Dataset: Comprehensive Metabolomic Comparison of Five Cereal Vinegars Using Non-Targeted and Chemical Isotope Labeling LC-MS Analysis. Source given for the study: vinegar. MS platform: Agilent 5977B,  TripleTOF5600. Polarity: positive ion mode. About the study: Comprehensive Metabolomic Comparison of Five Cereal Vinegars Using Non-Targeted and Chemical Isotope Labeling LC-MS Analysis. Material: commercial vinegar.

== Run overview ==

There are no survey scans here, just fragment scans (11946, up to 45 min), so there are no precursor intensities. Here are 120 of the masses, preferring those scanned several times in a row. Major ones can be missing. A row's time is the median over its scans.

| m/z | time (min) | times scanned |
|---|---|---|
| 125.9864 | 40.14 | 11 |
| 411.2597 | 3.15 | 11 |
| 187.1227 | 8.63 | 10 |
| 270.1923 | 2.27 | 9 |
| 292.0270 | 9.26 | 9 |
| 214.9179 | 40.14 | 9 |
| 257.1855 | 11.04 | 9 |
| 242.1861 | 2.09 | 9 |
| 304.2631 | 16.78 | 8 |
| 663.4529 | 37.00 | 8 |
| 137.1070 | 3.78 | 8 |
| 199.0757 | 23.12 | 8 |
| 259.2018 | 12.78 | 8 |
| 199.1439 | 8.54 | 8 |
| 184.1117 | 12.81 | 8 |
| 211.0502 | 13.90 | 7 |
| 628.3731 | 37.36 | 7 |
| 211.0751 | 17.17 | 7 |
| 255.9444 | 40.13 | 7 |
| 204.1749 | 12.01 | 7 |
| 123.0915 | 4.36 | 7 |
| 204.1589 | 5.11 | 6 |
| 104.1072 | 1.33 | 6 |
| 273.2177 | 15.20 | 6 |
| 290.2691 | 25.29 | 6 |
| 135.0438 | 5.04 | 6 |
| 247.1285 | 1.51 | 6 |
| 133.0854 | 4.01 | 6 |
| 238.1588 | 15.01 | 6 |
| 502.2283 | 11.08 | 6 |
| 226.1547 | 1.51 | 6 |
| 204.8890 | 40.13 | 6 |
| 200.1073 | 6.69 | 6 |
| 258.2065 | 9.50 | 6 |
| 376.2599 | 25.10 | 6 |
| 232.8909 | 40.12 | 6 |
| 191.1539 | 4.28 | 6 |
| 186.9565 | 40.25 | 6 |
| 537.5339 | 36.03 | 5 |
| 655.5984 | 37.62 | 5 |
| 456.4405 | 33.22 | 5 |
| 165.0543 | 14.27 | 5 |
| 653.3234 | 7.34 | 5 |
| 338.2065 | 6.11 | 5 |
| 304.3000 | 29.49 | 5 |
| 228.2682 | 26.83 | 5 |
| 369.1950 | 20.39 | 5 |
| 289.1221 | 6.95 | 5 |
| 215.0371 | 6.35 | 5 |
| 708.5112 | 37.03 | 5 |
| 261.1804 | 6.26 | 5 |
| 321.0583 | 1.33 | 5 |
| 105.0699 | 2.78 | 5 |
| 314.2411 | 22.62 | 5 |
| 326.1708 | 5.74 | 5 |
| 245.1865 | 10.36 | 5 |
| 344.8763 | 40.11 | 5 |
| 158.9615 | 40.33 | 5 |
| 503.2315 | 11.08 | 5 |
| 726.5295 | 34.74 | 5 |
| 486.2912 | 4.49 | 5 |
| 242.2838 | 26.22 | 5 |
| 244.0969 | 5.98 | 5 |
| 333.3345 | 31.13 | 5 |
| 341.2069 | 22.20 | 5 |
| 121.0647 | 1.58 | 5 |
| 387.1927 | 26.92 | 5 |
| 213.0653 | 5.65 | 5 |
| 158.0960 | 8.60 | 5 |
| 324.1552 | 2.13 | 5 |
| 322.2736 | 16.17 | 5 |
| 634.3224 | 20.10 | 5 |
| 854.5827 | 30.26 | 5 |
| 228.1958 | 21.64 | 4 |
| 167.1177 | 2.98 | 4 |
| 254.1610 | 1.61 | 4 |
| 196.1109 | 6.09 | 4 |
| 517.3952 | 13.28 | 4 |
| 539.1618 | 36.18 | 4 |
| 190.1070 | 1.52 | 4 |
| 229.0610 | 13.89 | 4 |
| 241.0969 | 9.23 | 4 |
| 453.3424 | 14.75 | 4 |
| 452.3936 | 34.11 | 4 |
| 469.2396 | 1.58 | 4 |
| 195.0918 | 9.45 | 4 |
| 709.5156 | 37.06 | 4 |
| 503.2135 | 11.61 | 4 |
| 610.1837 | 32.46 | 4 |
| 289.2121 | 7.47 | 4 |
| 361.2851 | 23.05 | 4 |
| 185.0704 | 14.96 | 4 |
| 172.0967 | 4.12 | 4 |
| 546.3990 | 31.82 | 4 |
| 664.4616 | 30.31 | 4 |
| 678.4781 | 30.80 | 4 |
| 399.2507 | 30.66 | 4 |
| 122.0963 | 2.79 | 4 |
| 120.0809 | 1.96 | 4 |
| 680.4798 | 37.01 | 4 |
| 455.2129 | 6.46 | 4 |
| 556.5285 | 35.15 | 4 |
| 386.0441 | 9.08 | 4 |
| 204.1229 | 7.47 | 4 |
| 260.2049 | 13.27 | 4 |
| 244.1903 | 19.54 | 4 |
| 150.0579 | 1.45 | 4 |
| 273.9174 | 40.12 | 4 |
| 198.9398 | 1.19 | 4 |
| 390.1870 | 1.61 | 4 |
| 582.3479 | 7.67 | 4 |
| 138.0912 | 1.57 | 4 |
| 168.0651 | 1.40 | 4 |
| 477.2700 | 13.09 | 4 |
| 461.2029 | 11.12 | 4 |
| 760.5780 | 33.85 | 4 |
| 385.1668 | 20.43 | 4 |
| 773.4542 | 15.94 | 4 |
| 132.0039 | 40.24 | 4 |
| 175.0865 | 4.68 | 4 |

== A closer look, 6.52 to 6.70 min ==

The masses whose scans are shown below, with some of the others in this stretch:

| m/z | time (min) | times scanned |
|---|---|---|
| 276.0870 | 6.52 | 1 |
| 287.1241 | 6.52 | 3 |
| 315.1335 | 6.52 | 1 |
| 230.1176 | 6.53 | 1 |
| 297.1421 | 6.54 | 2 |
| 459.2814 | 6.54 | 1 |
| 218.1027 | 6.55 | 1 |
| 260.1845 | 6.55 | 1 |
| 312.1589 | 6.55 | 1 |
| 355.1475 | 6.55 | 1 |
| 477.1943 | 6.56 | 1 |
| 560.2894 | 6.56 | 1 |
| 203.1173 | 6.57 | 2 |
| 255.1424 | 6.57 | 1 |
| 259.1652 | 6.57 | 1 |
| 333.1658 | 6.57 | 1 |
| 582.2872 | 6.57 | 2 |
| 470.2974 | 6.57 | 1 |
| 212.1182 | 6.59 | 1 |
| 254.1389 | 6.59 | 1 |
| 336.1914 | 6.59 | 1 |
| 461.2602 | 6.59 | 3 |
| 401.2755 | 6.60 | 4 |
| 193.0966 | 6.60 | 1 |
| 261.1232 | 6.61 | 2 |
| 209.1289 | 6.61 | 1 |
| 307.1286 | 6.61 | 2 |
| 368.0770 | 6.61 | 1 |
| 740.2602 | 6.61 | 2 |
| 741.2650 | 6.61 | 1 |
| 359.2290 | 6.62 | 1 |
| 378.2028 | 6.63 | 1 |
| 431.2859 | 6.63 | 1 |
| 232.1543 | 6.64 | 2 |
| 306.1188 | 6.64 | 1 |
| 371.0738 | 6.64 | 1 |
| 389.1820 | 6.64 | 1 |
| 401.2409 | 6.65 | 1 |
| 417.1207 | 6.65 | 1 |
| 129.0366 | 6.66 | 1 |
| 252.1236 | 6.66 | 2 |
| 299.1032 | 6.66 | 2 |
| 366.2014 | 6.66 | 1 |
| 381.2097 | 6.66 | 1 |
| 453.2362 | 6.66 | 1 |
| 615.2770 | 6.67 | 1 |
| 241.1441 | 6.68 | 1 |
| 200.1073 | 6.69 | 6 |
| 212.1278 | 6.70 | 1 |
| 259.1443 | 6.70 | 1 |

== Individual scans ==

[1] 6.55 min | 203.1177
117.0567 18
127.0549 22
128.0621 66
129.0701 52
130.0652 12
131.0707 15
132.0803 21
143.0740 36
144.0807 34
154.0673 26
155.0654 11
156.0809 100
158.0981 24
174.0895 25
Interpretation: Ion C12H15N2O+, likely [M+H]+ of C12H14N2O; structure open. (p = 0.97).
Fragment ions:
  156.0809 C11H10N+ (loss of CH5NO)
  144.0807 C10H10N+ (loss of C2H5NO)
  143.0740 C10H9N+•
  132.0803 C9H10N+ (loss of C3H5NO)
  129.0701 C10H9+ (loss of C2H6N2O)
  128.0621 C10H8+•
  127.0549 C10H7+ (loss of C2H8N2O)
  117.0567 C8H7N+•
Structure candidates for C12H14N2O [M+H]+, most likely first:
  0.11 2,3,4,9-tetrahydro-1H-pyrido[3,4-b]indol-1-ylmethanol, OCC1NCCc2c1[nH]c1ccccc21
  0.89 other

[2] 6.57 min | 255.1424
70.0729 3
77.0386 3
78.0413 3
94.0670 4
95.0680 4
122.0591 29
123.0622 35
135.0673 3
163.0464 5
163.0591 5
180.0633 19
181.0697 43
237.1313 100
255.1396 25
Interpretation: Ion formula probably C13H20NO4+. What was isolated is the M+1 isotope of that ion.

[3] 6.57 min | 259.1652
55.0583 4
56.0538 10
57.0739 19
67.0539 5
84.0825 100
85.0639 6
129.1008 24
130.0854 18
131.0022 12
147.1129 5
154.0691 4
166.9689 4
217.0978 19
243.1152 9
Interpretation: Fragments with one fitting formula: 147.1129 C6H15N2O2+, 67.0539 C5H7+.

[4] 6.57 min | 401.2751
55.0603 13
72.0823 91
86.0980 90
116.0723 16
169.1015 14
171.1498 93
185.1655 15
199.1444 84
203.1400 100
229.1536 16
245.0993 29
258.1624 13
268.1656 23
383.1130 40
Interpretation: Ion C19H37N4O5+, likely [M+H]+ of C19H36N4O5; structure open. (p = 0.94).
Fragment ions:
  268.1656 C13H22N3O3+
  258.1624 C17H22O2+•
  229.1536 C11H21N2O3+
  203.1400 C9H19N2O3+
  199.1444 C10H19N2O2+
  185.1655 C10H21N2O+
  171.1498 C9H19N2O+
  169.1015 C13H13+
Structure candidates for C19H36N4O5 [M+H]+, most likely first:
  0.13 CCC(C)C(NC(=O)C(NC(=O)C(N)C(C)C)C(C)C)C(=O)NC(C)C(=O)O
  0.06 CCC(C)C(NC(=O)C(C)NC(=O)C(NC(=O)C(N)C(C)C)C(C)C)C(=O)O (in silico)
  0.05 CC(C)CC(NC(=O)C(C)NC(=O)C(NC(=O)C(N)C(C)C)C(C)C)C(=O)O (in silico)
  0.76 other

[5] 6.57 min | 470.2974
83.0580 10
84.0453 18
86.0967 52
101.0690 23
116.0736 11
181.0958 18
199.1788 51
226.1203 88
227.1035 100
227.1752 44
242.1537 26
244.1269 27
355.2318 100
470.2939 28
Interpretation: Ion C22H40N5O6+, likely [M+H]+ of C22H39N5O6; structure open. (p = 0.89).
Fragment ions:
  470.2939 C22H40N5O6+ (precursor)
  244.1269 C5H18N5O6+
  242.1537 C16H20NO+
  227.1752 C12H23N2O2+
  227.1035 C10H15N2O4+
  86.0967 C5H12N+
  84.0453 C4H6NO+

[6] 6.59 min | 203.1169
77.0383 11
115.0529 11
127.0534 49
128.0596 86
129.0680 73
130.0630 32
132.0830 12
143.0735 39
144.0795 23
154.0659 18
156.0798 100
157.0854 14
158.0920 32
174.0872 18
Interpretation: Ion formula probably C12H15N2O+. May be an in-source fragment. Much of the strong signal is not assigned to this ion.

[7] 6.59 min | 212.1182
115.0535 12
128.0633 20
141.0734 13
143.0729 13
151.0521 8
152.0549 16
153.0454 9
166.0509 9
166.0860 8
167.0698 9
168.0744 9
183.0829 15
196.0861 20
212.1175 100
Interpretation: Ion C13H14N3+, likely [M+H]+ of C13H13N3; structure open.

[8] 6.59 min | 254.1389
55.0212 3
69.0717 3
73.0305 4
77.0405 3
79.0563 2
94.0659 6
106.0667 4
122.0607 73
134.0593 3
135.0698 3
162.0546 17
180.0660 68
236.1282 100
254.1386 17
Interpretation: Ion C13H20NO4+, likely [M+H]+ of C13H19NO4; structure open. (p = 0.96).
Fragment ions:
  254.1386 C13H20NO4+ (precursor)
  236.1282 C13H18NO3+ (loss of H2O)
  180.0660 C9H10NO3+ (loss of C4H10O)
  122.0607 C7H8NO+
  94.0659 C6H8N+

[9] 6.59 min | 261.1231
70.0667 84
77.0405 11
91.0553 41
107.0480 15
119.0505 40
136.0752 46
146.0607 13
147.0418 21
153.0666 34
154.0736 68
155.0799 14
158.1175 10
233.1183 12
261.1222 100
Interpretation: Ion formula C14H17N2O3+; adduct and structure open. (p = 1.00). Likely class: Carboxylic acids and derivatives.
Fragment ions:
  261.1222 C14H17N2O3+ (precursor)
  154.0736 C7H10N2O2+•
  153.0666 C7H9N2O2+
  146.0607 C9H8NO+
  136.0752 C8H10NO+
  119.0505 C8H7O+
  91.0553 C7H7+

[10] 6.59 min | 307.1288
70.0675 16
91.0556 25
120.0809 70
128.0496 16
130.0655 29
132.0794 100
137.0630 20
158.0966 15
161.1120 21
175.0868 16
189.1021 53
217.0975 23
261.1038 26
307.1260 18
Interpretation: Ion formula probably C15H19N2O5+. (p = 0.84).
Fragment ions:
  307.1260 C15H19N2O5+ (precursor)
  217.0975 C12H13N2O2+ (loss of C3H6O3)
  189.1021 C11H13N2O+
  175.0868 C10H11N2O+
  158.0966 C11H12N+
  130.0655 C9H8N+
  128.0496 C9H6N+
  120.0809 C8H10N+
  91.0556 C7H7+

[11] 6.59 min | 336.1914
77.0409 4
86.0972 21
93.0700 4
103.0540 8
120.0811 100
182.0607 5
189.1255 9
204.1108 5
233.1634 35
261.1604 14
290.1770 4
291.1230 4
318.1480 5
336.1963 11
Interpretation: Tentatively Phe-Leu-Gly, CC(C)CC(NC(=O)C(N)Cc1ccccc1)C(=O)NCC(=O)O or a related isomer (C17H25N3O4, [M+H]+). (p = 0.51).
Fragment ions:
  336.1963 C17H26N3O4+ (precursor)
  261.1604 C15H21N2O2+ (loss of C2H5NO2)
  182.0607 C12H8NO+
  120.0811 C8H10N+
  103.0540 C8H7+
  86.0972 C5H12N+
Structure candidates for C17H25N3O4 [M+H]+, most likely first:
  0.12 Phe-Leu-Gly, CC(C)CC(NC(=O)C(N)Cc1ccccc1)C(=O)NCC(=O)O
  0.08 Phe-Ile-Gly, CCC(C)C(NC(=O)C(N)Cc1ccccc1)C(=O)NCC(=O)O
  0.80 other

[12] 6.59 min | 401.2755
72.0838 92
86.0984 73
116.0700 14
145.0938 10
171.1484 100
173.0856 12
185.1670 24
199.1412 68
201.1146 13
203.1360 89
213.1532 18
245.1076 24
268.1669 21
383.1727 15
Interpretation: Fragments with one fitting formula: 116.0700 C5H10NO2+.

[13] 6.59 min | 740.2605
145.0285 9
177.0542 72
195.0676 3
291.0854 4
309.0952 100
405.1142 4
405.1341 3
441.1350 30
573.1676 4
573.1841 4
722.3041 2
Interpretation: Ion formula C30H46NO20+; adduct and structure open. (p = 0.99). Likely class: Cinnamic acids and derivatives.
Fragment ions:
  177.0542 C10H9O3+
  145.0285 C9H5O2+

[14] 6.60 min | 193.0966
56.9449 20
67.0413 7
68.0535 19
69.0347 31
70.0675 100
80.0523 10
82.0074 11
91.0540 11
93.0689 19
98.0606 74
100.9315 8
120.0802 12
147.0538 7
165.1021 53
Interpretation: Ion formula C10H13N2O2+; adduct and structure open. (p = 0.96).
Fragment ions:
  165.1021 C9H13N2O+ (loss of CO)
  120.0802 C8H10N+ (loss of C2H3NO2)
  98.0606 C5H8NO+ (loss of C5H5NO)
  91.0540 C7H7+
  69.0347 C4H5O+

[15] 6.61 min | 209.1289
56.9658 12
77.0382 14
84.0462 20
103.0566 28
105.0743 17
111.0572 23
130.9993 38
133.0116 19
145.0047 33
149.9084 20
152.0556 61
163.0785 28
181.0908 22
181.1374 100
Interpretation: Fragments with one fitting formula: 77.0382 C6H5+.

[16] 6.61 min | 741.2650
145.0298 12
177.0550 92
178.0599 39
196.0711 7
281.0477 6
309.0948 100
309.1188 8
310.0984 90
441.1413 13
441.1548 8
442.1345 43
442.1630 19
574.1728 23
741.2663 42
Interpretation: Ion formula C30H46NO20+; adduct and structure open. (p = 0.95) Likely class: Cinnamic acids and derivatives. What was isolated is the M+1 isotope of that ion.

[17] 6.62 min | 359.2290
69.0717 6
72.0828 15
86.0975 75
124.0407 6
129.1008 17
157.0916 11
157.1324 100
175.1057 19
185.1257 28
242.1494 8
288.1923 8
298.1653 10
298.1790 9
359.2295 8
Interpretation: Fragments with one fitting formula: 124.0407 C6H6NO2+, 86.0975 C5H12N+. Possible markers: 86.0975 (leucine or isoleucine immonium).

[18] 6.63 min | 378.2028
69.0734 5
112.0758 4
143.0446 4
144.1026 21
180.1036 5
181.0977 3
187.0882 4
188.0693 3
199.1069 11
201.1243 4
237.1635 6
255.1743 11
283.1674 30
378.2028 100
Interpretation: Fragments with one fitting formula: 143.0446 C5H7N2O3+. Candidate ion formulas, none certain: C19H28N3O5+, score 0.10.

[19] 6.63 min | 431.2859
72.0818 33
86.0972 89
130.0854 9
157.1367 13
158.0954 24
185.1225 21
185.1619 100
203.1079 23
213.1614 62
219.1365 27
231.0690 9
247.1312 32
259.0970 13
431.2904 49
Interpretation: Ion C20H39N4O6+, likely [M+H]+ of C20H38N4O6; structure open. (p = 0.91). Likely class: Polypeptides.
Fragment ions:
  431.2904 C20H39N4O6+ (precursor)
  247.1312 C10H19N2O5+
  219.1365 C12H17N3O+•
  213.1614 C11H21N2O2+
  203.1079 C13H15O2+
  86.0972 C5H12N+
  72.0818 C4H10N+

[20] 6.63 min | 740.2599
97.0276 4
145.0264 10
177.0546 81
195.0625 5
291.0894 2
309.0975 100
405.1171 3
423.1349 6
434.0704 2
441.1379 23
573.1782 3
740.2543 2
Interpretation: Ion C30H46NO20+, likely [M+NH4]+ of C30H42O20; structure open. (p = 0.99). Likely class: Cinnamic acids and derivatives.
Fragment ions:
  740.2543 C30H46NO20+ (precursor)
  441.1379 C20H25O11+
  423.1349 C13H27O15+
  309.0975 C15H17O7+
  177.0546 C10H9O3+
Structure candidates for C30H42O20 [M+NH4]+, most likely first:
  0.14 COc1cc(C=CC(=O)OCC2OC(OC3C(OC4OCC(O)C(O)C4O)COC(OC(CO)C(O)C(O)C=O)C3O)C(O)C2O)ccc1O
  0.13 COc1cc(C=CC(=O)OCC2OC(OC3C(O)COC(OC4COC(O)C(O)C4O)C3O)C(OC3OCC(O)C(O)C3O)C2O)ccc1O
  0.07 COc1cc(C=CC(=O)OCC2OC(OC3C(O)COC(OC4COC(OC5COC(O)C(O)C5O)C(O)C4O)C3O)C(O)C2O)ccc1O
  0.03 COc1cc(C=CC(=O)OCC2OC(OC3C(OC4OCC(OC5OCC(O)C(O)C5O)C(O)C4O)COC(O)C3O)C(O)C2O)ccc1O
  0.63 other

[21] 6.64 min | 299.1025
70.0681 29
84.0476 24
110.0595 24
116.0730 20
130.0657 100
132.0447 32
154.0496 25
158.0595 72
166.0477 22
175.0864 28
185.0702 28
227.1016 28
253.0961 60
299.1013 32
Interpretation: Ion formula C16H15N2O4+; adduct and structure open. (p = 0.99).
Fragment ions:
  299.1013 C16H15N2O4+ (precursor)
  253.0961 C15H13N2O2+ (loss of CH2O2)
  185.0702 C11H9N2O+
  175.0864 C10H11N2O+
  158.0595 C10H8NO+
  154.0496 C7H8NO3+
  132.0447 C8H6NO+
  130.0657 C9H8N+
  110.0595 C6H8NO+

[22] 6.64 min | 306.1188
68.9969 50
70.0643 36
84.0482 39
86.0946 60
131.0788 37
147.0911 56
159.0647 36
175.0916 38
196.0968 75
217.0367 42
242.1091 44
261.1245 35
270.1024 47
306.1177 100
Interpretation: Fragments with one fitting formula: 70.0643 C4H8N+. Possible markers: 70.0643 (proline immonium).

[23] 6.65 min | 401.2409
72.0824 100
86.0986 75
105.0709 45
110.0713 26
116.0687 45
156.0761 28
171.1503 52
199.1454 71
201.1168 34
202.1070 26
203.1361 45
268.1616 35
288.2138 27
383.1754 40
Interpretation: Fragments with one fitting formula: 171.1503 C9H19N2O+, 105.0709 C8H9+.

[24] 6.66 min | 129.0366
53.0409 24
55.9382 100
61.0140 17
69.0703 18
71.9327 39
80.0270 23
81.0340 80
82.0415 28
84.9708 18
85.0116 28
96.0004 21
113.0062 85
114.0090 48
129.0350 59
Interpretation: Mass differences fit CH4S to 81.0340. Fragments with one fitting formula: 69.0703 C5H9+.

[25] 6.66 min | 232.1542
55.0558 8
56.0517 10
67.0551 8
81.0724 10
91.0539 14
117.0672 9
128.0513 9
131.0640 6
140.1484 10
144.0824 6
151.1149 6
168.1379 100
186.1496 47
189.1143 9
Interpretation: Ion formula probably C11H22NO4+. This spectrum alone may not be enough to confirm it. (p = 0.64).
Fragment ions:
  186.1496 C10H20NO2+ (loss of CH2O2)
  168.1379 C10H18NO+ (loss of CH2O2 + H2O)
  91.0539 C7H7+
  67.0551 C5H7+

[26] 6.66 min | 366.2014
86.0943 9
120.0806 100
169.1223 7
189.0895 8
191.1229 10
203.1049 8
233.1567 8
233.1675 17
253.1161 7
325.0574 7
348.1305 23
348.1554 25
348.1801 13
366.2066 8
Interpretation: Ion formula probably C18H28N3O5+. This spectrum alone may not be enough to confirm it. (p = 0.66).
Fragment ions:
  366.2066 C18H28N3O5+ (precursor)
  169.1223 C10H17O2+
  120.0806 C8H10N+
Structure candidates for C18H27N3O5 [M+H]+, most likely first:
  0.20 Leu-Ser-Phe, CC(C)CC(N)C(=O)NC(CO)C(=O)NC(Cc1ccccc1)C(=O)O
  0.06 Ile-Ser-Phe, CCC(C)C(N)C(=O)NC(CO)C(=O)NC(Cc1ccccc1)C(=O)O
  0.74 other

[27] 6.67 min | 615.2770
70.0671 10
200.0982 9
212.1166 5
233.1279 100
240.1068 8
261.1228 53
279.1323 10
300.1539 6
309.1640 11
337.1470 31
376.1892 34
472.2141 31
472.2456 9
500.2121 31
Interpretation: Ion C29H39N6O9+, likely [M+H]+ of C29H38N6O9; structure open. (p = 0.88). Likely class: Polypeptides. This scan alone may not settle the call.
Fragment ions:
  500.2121 C24H30N5O7+
  472.2456 C25H34N3O6+
  309.1640 C24H21+

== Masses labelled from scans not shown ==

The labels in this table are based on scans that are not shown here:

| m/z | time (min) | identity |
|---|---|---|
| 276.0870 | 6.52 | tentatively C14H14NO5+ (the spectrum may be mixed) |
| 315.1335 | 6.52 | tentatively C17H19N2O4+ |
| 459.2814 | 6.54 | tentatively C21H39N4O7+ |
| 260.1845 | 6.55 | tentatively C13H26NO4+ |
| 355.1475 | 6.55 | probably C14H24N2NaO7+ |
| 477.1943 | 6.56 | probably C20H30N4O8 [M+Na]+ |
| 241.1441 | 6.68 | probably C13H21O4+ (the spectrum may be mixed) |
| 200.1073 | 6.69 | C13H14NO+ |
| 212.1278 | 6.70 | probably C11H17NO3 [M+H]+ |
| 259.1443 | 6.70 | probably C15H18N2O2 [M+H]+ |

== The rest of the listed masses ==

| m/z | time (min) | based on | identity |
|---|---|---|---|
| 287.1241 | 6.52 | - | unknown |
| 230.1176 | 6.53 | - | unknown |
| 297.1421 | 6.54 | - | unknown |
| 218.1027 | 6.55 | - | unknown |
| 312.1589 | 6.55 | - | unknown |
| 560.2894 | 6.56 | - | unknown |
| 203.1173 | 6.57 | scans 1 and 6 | probably C12H14N2O [M+H]+ |
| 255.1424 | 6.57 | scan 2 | perhaps an isotope peak of C13H20NO4+ |
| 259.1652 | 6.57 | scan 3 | unknown |
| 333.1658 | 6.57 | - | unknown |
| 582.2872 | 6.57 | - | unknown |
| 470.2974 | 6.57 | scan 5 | probably C22H39N5O6 [M+H]+ |
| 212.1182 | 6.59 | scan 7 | probably C13H13N3 [M+H]+ |
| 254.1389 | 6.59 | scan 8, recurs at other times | probably C13H19NO4 [M+H]+ (perhaps background, or a peak's tail) |
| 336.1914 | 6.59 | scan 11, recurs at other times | tentatively Phe-Leu-Gly or an isomer, C17H25N3O4 [M+H]+ (perhaps background, or a peak's tail) |
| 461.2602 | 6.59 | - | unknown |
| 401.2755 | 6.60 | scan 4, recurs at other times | probably C19H36N4O5 [M+H]+ (perhaps background, or a peak's tail) |
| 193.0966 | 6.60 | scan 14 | C10H13N2O2+ |
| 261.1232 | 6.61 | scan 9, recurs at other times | C14H17N2O3+ (perhaps background, or a peak's tail) |
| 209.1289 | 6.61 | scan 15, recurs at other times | unknown (perhaps background, or a peak's tail) |
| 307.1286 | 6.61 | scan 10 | tentatively C15H19N2O5+ |
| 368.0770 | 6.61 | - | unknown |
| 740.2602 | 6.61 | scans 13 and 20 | probably C30H42O20 [M+NH4]+ |
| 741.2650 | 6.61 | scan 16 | perhaps an isotope peak of C30H46NO20+ |
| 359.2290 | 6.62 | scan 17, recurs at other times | unknown (perhaps background, or a peak's tail) |
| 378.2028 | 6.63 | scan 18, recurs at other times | unknown (perhaps background, or a peak's tail) |
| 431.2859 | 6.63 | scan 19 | probably C20H38N4O6 [M+H]+ |
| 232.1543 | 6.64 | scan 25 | tentatively C11H22NO4+ |
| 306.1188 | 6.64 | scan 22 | unknown |
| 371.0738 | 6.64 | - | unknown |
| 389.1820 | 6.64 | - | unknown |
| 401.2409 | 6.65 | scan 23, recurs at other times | unknown (perhaps background, or a peak's tail) |
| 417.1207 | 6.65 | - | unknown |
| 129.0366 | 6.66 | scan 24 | unknown |
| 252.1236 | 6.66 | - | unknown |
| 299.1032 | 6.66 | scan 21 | C16H15N2O4+ |
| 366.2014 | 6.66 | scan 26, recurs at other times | tentatively C18H28N3O5+ (perhaps background, or a peak's tail) |
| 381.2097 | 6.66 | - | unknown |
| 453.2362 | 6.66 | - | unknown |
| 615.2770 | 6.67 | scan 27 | probably C29H38N6O9 [M+H]+ |